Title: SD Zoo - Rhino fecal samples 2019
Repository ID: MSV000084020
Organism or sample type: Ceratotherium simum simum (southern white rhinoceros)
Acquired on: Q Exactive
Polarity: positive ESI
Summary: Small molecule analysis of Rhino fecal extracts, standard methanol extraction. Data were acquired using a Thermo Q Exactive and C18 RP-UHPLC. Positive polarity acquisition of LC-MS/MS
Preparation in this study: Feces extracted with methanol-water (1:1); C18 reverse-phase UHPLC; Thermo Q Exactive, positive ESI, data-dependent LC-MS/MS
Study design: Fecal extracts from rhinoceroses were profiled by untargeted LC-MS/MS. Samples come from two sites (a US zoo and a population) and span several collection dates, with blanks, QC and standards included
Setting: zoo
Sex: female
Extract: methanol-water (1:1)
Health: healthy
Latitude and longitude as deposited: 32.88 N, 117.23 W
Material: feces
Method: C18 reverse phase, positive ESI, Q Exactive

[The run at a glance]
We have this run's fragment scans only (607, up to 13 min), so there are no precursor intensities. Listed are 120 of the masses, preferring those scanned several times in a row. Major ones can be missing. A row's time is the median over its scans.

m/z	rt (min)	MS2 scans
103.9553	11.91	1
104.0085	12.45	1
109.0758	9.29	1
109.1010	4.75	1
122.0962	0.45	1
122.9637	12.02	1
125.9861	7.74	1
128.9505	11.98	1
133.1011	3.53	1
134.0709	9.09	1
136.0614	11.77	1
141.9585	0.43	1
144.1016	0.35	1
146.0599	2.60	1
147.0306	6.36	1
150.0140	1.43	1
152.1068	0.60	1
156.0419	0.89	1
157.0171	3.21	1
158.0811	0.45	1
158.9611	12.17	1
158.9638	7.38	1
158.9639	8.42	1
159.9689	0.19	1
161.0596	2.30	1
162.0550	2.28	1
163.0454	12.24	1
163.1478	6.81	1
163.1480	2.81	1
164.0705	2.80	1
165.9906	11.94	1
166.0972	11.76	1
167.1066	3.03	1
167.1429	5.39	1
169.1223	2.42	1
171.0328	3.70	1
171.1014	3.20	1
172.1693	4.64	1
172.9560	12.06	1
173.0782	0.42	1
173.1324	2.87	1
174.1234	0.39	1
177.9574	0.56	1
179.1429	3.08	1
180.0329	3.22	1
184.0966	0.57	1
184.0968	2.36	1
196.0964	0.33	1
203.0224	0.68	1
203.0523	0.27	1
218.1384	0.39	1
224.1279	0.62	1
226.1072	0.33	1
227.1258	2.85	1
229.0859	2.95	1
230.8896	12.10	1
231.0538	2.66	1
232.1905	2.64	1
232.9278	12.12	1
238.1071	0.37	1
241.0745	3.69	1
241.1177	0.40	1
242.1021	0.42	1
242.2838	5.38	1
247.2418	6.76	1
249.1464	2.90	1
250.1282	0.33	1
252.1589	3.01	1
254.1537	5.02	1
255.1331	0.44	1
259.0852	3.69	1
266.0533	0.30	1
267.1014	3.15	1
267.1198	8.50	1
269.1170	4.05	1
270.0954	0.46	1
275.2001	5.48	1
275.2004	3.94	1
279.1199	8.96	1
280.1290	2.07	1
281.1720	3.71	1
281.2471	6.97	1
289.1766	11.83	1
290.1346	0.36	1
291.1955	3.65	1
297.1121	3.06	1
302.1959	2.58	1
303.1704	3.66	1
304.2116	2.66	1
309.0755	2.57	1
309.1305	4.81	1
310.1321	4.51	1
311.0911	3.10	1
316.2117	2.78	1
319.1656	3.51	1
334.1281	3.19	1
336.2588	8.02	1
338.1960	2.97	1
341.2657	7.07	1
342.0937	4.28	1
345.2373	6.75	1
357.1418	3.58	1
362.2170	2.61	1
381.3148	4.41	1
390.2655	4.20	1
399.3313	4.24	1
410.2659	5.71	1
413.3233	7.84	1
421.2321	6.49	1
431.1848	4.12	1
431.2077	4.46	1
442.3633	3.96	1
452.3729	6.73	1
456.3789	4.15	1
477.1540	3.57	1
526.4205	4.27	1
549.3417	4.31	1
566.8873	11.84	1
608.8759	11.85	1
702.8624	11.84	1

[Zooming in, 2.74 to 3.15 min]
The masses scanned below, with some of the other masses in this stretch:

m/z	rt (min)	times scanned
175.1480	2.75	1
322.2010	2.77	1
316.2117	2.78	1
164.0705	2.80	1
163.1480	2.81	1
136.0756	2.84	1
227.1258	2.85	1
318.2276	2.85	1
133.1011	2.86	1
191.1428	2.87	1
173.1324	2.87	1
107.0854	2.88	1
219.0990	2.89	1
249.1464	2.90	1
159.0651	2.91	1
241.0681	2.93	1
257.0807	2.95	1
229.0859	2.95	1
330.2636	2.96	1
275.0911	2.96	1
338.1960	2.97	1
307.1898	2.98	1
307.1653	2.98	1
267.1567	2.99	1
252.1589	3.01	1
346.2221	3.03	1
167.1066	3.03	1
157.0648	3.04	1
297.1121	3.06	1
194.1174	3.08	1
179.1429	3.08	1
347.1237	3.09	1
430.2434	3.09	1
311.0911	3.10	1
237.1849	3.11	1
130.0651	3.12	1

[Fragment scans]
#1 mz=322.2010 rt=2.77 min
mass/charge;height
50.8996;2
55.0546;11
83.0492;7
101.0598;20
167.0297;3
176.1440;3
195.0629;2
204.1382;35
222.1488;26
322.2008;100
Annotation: Composition C18H28NO4+; not identified further.
Peak assignments: 322.2008 C18H28NO4+ (precursor) | 222.1488 C13H20NO2+ | 204.1382 C13H18NO+ | 176.1440 C12H18N+ | 101.0598 C5H9O2+ | 83.0492 C5H7O+ | 55.0546 C4H7+

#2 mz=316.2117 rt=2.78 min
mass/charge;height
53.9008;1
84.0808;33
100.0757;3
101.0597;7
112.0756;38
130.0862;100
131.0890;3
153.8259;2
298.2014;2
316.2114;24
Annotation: C16H30NO5+; most likely C16H29NO5 as [M+H]+. No structure assigned.
Peak assignments: 316.2114 C16H30NO5+ (precursor) | 130.0862 C6H12NO2+ | 112.0756 C6H10NO+ | 101.0597 C5H9O2+ | 84.0808 C5H10N+

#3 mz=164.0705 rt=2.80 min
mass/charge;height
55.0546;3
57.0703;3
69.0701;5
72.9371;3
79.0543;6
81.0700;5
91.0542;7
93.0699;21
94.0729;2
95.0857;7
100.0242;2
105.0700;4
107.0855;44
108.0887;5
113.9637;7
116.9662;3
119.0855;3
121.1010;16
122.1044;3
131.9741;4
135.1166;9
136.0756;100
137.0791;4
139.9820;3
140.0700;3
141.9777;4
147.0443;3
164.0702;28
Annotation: Composition C9H10NO2+; not identified further.
Chance of each structure for C9H11NO3 [M+H-H2O]+: Tyrosine, NC(Cc1ccc(O)cc1)C(=O)O: 0.15 | 2-(2-imino-6-oxocyclohexylidene)propanoic acid, CC(C(=O)O)=C1C(=N)CCCC1=O: 0.05 | CC(=O)c1c(CO)cnc(C)c1O: 0.04 | 3-Hydroxyphenylalanine, NC(Cc1cccc(O)c1)C(=O)O: 0.03 | not listed: 0.73
Peak assignments: 164.0702 C9H10NO2+ (precursor) | 136.0756 C8H10NO+ | 93.0699 C7H9+ | 91.0542 C7H7+ | 81.0700 C6H9+ | 79.0543 C6H7+

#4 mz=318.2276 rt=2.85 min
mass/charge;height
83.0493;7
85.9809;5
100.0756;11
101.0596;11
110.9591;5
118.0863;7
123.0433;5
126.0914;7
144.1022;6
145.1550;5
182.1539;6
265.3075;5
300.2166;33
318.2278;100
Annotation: C16H32NO5+; most likely C16H31NO5 as [M+H]+. No structure assigned.
Peak assignments: 318.2278 C16H32NO5+ (precursor) | 300.2166 C16H30NO4+ | 182.1539 C11H20NO+ | 144.1022 C7H14NO2+ | 126.0914 C7H12NO+ | 123.0433 C7H7O2+ | 118.0863 C5H12NO2+ | 101.0596 C5H9O2+ | 100.0756 C5H10NO+ | 83.0493 C5H7O+

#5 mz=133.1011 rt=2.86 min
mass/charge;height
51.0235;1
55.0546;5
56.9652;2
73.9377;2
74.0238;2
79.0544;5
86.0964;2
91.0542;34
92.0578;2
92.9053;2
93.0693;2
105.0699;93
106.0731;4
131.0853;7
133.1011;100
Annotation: Composition C10H13+; not identified further.
Peak assignments: 133.1011 C10H13+ (precursor) | 105.0699 C8H9+ | 91.0542 C7H7+ | 79.0544 C6H7+ | 55.0546 C4H7+

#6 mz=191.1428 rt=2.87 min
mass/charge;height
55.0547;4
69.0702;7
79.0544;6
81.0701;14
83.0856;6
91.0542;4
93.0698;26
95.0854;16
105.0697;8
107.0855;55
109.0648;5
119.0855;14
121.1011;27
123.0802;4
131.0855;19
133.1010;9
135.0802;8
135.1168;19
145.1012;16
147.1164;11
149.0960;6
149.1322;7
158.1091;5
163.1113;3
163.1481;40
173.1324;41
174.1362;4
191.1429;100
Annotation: Composition C13H19O+; not identified further.
Peak assignments: 191.1429 C13H19O+ (precursor) | 173.1324 C13H17+ | 163.1481 C12H19+ | 163.1113 C11H15O+ | 149.1322 C11H17+ | 149.0960 C10H13O+ | 147.1164 C11H15+ | 145.1012 C11H13+ | 135.1168 C10H15+ | 135.0802 C9H11O+ | 133.1010 C10H13+ | 131.0855 C10H11+ | 123.0802 C8H11O+ | 121.1011 C9H13+ | 119.0855 C9H11+ | 109.0648 C7H9O+ | 107.0855 C8H11+ | 105.0697 C8H9+ | 95.0854 C7H11+ | 93.0698 C7H9+ | 91.0542 C7H7+ | 83.0856 C6H11+ | 81.0701 C6H9+ | 79.0544 C6H7+ | 69.0702 C5H9+ | 55.0547 C4H7+

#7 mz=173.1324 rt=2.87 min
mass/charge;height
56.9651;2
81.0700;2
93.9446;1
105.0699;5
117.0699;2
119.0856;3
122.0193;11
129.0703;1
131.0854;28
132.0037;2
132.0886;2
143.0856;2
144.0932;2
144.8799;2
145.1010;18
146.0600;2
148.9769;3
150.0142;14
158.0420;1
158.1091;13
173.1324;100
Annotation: Composition C13H17+; not identified further.
Chance of each structure: 4,6,7-trimethyl-1,2,3,4-tetrahydronaphthalen-1-ol, Cc1cc2c(cc1C)C(O)CCC2C as [M+H-H2O]+: 0.10 | 2,2,4,7-tetramethyl-1,3-dihydroinden-1-ol, Cc1ccc(C)c2c1CC(C)(C)C2O as [M+H-H2O]+: 0.04 | 1,1,6-Trimethyl-1,2-dihydronaphthalene, Cc1ccc2c(c1)C=CCC2(C)C as [M+H]+: 0.03 | not listed: 0.83
Peak assignments: 173.1324 C13H17+ (precursor) | 158.1091 C12H14+• | 145.1010 C11H13+ | 143.0856 C11H11+ | 131.0854 C10H11+ | 129.0703 C10H9+ | 119.0856 C9H11+ | 117.0699 C9H9+ | 105.0699 C8H9+ | 81.0700 C6H9+

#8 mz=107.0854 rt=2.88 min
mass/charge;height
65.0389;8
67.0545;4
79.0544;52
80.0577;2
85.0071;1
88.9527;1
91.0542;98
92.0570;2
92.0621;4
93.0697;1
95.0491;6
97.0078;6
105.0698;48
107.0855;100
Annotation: Composition C8H11+; not identified further.
Peak assignments: 107.0855 C8H11+ (precursor) | 91.0542 C7H7+ | 79.0544 C6H7+ | 67.0545 C5H7+ | 65.0389 C5H5+

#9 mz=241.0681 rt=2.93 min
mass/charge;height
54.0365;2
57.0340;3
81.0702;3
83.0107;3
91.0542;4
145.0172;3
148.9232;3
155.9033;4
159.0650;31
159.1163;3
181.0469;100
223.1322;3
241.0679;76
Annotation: C9H14O6, seen as [M+Na]+; assigned to triacetin, CC(=O)OCC(COC(C)=O)OC(C)=O. Class: Glycerolipids.
Chance of each structure for C9H14O6 [M+Na]+: triacetin, CC(=O)OCC(COC(C)=O)OC(C)=O: 0.92 | not listed: 0.08
Peak assignments: 241.0679 C9H14NaO6+ (precursor) | 181.0469 C7H10NaO4+ | 159.0650 C7H11O4+

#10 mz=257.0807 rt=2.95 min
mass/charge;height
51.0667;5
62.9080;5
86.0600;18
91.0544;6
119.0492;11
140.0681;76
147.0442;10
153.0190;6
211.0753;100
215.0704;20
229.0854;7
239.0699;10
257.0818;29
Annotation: Composition C15H13O4+; not identified further.
Peak assignments: 257.0818 C15H13O4+ (precursor) | 239.0699 C15H11O3+ | 229.0854 C14H13O3+ | 215.0704 C13H11O3+ | 211.0753 C14H11O2+ | 153.0190 C7H5O4+ | 147.0442 C9H7O2+ | 119.0492 C8H7O+ | 91.0544 C7H7+

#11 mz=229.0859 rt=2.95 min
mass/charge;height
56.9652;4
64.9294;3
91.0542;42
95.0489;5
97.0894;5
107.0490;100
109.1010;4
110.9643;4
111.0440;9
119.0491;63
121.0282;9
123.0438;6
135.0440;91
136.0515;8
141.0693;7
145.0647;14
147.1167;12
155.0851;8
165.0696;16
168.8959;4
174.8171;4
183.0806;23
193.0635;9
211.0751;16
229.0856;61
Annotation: Composition C14H13O3+; not identified further. Class: Stilbenes.
Peak assignments: 229.0856 C14H13O3+ (precursor) | 211.0751 C14H11O2+ | 183.0806 C13H11O+ | 165.0696 C13H9+ | 155.0851 C12H11+ | 145.0647 C10H9O+ | 141.0693 C11H9+ | 135.0440 C8H7O2+ | 123.0438 C7H7O2+ | 121.0282 C7H5O2+ | 119.0491 C8H7O+ | 111.0440 C6H7O2+ | 107.0490 C7H7O+ | 95.0489 C6H7O+ | 91.0542 C7H7+

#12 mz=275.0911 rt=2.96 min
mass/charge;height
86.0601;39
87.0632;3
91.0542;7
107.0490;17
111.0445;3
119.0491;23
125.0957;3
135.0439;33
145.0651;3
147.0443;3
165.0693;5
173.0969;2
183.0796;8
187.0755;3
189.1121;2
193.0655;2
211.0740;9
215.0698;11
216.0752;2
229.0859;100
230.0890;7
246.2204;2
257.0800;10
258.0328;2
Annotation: C15H15O5+; most likely C15H14O5 as [M+H]+. No structure assigned. Class: Stilbenes.
Peak assignments: 257.0800 C15H13O4+ | 229.0859 C14H13O3+ | 215.0698 C13H11O3+ | 183.0796 C13H11O+ | 165.0693 C13H9+ | 135.0439 C8H7O2+ | 119.0491 C8H7O+ | 107.0490 C7H7O+ | 91.0542 C7H7+

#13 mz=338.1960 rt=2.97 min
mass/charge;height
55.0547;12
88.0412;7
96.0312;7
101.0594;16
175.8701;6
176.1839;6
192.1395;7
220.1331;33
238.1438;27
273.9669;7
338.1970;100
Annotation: Composition C18H28NO5+; not identified further.
Chance of each structure for C18H27NO5 [M+H]+: Neosarranicine, CC=C(C)C(=O)OC1CCN2CCC(COC(=O)C(=CC)CO)C12: 0.10 | 3,6-tigloyloxy-7-hydroxytropane, CC=C(C)C(=O)OC1CC2C(O)C(OC(=O)C(C)=CC)C(C1)N2C: 0.06 | not listed: 0.84
Peak assignments: 338.1970 C18H28NO5+ (precursor) | 238.1438 C13H20NO3+ | 220.1331 C13H18NO2+ | 101.0594 C5H9O2+ | 55.0547 C4H7+

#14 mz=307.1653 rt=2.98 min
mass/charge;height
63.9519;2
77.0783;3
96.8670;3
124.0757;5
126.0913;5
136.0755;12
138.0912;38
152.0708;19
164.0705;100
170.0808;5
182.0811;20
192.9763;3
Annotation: Composition C16H23N2O4+; not identified further.
Peak assignments: 182.0811 C9H12NO3+ | 170.0808 C8H12NO3+ | 164.0705 C9H10NO2+ | 152.0708 C8H10NO2+ | 138.0912 C8H12NO+ | 136.0755 C8H10NO+ | 126.0913 C7H12NO+ | 124.0757 C7H10NO+

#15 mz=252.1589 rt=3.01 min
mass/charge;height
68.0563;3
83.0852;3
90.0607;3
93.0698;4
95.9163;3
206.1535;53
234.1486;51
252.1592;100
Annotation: C14H22NO3+; most likely C14H21NO3 as [M+H]+. No structure assigned.
Chance of each structure for C14H21NO3 [M+H]+: CC(C)CC(NCCc1ccc(O)cc1)C(=O)O: 0.10 | 8-(5-hydroxy-6-methyl-2-pyridinyl)octanoic acid, Cc1nc(CCCCCCCC(=O)O)ccc1O: 0.06 | 2-[(2-hydroxy-2-phenylethyl)amino]-4-methylpentanoic acid, CC(C)CC(NCC(O)c1ccccc1)C(=O)O: 0.05 | not listed: 0.79
Peak assignments: 252.1592 C14H22NO3+ (precursor) | 234.1486 C14H20NO2+ | 206.1535 C13H20NO+ | 93.0698 C7H9+ | 83.0852 C6H11+

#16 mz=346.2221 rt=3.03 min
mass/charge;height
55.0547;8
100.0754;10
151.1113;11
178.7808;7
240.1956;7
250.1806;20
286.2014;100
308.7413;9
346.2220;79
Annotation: Ion formula probably C17H32NO6+.
Peak assignments: 346.2220 C17H32NO6+ (precursor) | 286.2014 C15H28NO4+ | 250.1806 C15H24NO2+ | 240.1956 C14H26NO2+ | 151.1113 C10H15O+ | 100.0754 C5H10NO+ | 55.0547 C4H7+

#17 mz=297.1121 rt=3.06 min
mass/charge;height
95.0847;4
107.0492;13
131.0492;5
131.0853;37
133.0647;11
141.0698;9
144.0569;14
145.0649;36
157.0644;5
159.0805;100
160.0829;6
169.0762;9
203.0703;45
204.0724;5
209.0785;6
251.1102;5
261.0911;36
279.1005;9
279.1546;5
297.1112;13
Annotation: Composition C18H17O4+; not identified further.
Peak assignments: 297.1112 C18H17O4+ (precursor) | 279.1005 C18H15O3+ | 261.0911 C18H13O2+ | 203.0703 C12H11O3+ | 159.0805 C11H11O+ | 157.0644 C11H9O+ | 145.0649 C10H9O+ | 144.0569 C10H8O+• | 141.0698 C11H9+ | 133.0647 C9H9O+ | 131.0853 C10H11+ | 131.0492 C9H7O+ | 107.0492 C7H7O+

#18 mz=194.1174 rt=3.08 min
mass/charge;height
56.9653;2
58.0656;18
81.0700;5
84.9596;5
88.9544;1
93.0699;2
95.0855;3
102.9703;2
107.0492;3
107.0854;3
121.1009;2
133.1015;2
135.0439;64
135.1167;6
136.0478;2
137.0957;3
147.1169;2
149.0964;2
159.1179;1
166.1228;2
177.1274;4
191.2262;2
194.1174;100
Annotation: Composition C11H16NO2+; not identified further.
Peak assignments: 194.1174 C11H16NO2+ (precursor) | 137.0957 C9H13O+ | 135.1167 C10H15+ | 135.0439 C8H7O2+ | 107.0854 C8H11+ | 107.0492 C7H7O+ | 95.0855 C7H11+ | 81.0700 C6H9+ | 58.0656 C3H8N+

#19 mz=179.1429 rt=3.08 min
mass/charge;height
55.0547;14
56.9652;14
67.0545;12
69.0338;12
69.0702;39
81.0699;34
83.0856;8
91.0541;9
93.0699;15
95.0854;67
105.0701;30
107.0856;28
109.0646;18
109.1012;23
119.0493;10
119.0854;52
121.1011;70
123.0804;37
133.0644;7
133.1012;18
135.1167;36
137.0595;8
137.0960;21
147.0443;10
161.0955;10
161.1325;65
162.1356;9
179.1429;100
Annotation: Composition C12H19O+; not identified further.
Peak assignments: 179.1429 C12H19O+ (precursor) | 161.1325 C12H17+ | 137.0960 C9H13O+ | 135.1167 C10H15+ | 133.1012 C10H13+ | 123.0804 C8H11O+ | 121.1011 C9H13+ | 119.0854 C9H11+ | 109.1012 C8H13+ | 109.0646 C7H9O+ | 107.0856 C8H11+ | 105.0701 C8H9+ | 95.0854 C7H11+ | 93.0699 C7H9+ | 91.0541 C7H7+ | 83.0856 C6H11+ | 81.0699 C6H9+ | 69.0702 C5H9+ | 69.0338 C4H5O+ | 67.0545 C5H7+ | 55.0547 C4H7+

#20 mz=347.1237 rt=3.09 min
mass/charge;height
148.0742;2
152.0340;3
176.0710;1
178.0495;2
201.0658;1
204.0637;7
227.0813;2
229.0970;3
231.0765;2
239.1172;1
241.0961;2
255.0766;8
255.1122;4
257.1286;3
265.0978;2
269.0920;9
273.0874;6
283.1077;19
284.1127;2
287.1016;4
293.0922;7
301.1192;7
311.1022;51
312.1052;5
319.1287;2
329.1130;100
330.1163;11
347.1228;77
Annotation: C17H19N2O6+; most likely C17H18N2O6 as [M+H]+. No structure assigned.
Chance of each structure for C17H18N2O6 [M+H]+: O=Cc1cc(CCC(=O)O)c(Cc2[nH]c(C=O)cc2CCC(=O)O)[nH]1: 0.21 | not listed: 0.79
Peak assignments: 347.1228 C17H19N2O6+ (precursor) | 329.1130 C17H17N2O5+ | 311.1022 C17H15N2O4+ | 293.0922 C17H13N2O3+ | 287.1016 C15H15N2O4+ | 283.1077 C16H15N2O3+ | 273.0874 C14H13N2O4+ | 269.0920 C15H13N2O3+ | 255.0766 C14H11N2O3+

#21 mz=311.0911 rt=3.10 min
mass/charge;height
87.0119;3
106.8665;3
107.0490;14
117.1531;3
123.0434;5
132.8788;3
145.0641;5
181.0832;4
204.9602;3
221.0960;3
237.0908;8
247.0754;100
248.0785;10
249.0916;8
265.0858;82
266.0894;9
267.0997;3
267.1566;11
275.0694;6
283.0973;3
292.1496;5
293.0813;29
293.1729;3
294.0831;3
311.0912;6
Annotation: C18H15O5+; most likely C18H14O5 as [M+H]+. No structure assigned.
Peak assignments: 311.0912 C18H15O5+ (precursor) | 293.0813 C18H13O4+ | 275.0694 C18H11O3+ | 265.0858 C17H13O3+ | 249.0916 C17H13O2+ | 247.0754 C17H11O2+ | 237.0908 C16H13O2+ | 145.0641 C10H9O+ | 123.0434 C7H7O2+ | 107.0490 C7H7O+

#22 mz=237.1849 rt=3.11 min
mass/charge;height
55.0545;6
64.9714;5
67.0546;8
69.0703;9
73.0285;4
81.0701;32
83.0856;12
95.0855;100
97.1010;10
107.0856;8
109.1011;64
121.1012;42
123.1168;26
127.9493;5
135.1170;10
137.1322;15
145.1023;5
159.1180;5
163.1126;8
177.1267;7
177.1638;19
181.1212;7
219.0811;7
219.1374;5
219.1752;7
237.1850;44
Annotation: C15H25O2+; most likely C15H24O2 as [M+H]+. No structure assigned.
Peak assignments: 237.1850 C15H25O2+ (precursor) | 219.1752 C15H23O+ | 181.1212 C11H17O2+ | 177.1638 C13H21+ | 177.1267 C12H17O+ | 163.1126 C11H15O+ | 137.1322 C10H17+ | 135.1170 C10H15+ | 123.1168 C9H15+ | 121.1012 C9H13+ | 109.1011 C8H13+ | 107.0856 C8H11+ | 97.1010 C7H13+ | 95.0855 C7H11+ | 83.0856 C6H11+ | 81.0701 C6H9+ | 73.0285 C3H5O2+ | 69.0703 C5H9+ | 67.0546 C5H7+ | 55.0545 C4H7+

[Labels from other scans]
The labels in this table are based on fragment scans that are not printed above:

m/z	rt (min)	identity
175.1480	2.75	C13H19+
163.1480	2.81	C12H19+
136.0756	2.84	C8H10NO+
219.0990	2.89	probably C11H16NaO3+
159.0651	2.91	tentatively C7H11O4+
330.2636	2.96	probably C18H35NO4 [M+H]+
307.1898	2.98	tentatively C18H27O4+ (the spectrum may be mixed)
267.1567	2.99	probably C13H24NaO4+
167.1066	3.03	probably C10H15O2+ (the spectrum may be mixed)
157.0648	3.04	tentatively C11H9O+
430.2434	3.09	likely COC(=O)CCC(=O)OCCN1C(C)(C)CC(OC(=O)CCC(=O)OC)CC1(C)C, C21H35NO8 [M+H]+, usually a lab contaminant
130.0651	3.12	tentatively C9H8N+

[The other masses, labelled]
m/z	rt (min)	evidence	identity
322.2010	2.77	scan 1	C18H28NO4+
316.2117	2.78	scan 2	probably C16H29NO5 [M+H]+
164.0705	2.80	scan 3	C9H10NO2+
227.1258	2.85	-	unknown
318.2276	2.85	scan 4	probably C16H31NO5 [M+H]+
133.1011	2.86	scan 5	C10H13+
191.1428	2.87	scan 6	C13H19O+
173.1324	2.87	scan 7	C13H17+
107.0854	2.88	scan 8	C8H11+
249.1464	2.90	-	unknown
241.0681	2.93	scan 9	triacetin, C9H14O6 [M+Na]+
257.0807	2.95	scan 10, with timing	probably [M+H-H2O]+ of the molecule that gives 275.0911 (C15H14O5)
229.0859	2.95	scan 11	C14H13O3+
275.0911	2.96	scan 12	probably C15H14O5 [M+H]+
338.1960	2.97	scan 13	C18H28NO5+
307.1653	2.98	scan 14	C16H23N2O4+
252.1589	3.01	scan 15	probably C14H21NO3 [M+H]+
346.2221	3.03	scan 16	tentatively C17H32NO6+
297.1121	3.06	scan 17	C18H17O4+
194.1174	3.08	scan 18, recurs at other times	C11H16NO2+ (perhaps background, or a peak's tail)
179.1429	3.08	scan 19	C12H19O+
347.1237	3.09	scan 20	probably C17H18N2O6 [M+H]+
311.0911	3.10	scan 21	probably C18H14O5 [M+H]+
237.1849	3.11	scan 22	probably C15H24O2 [M+H]+

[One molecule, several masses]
- At 2.96 min, 2 masses probably come from one molecule, C15H14O5: 275.0911 [M+H]+ and 257.0807 [M+H-H2O]+.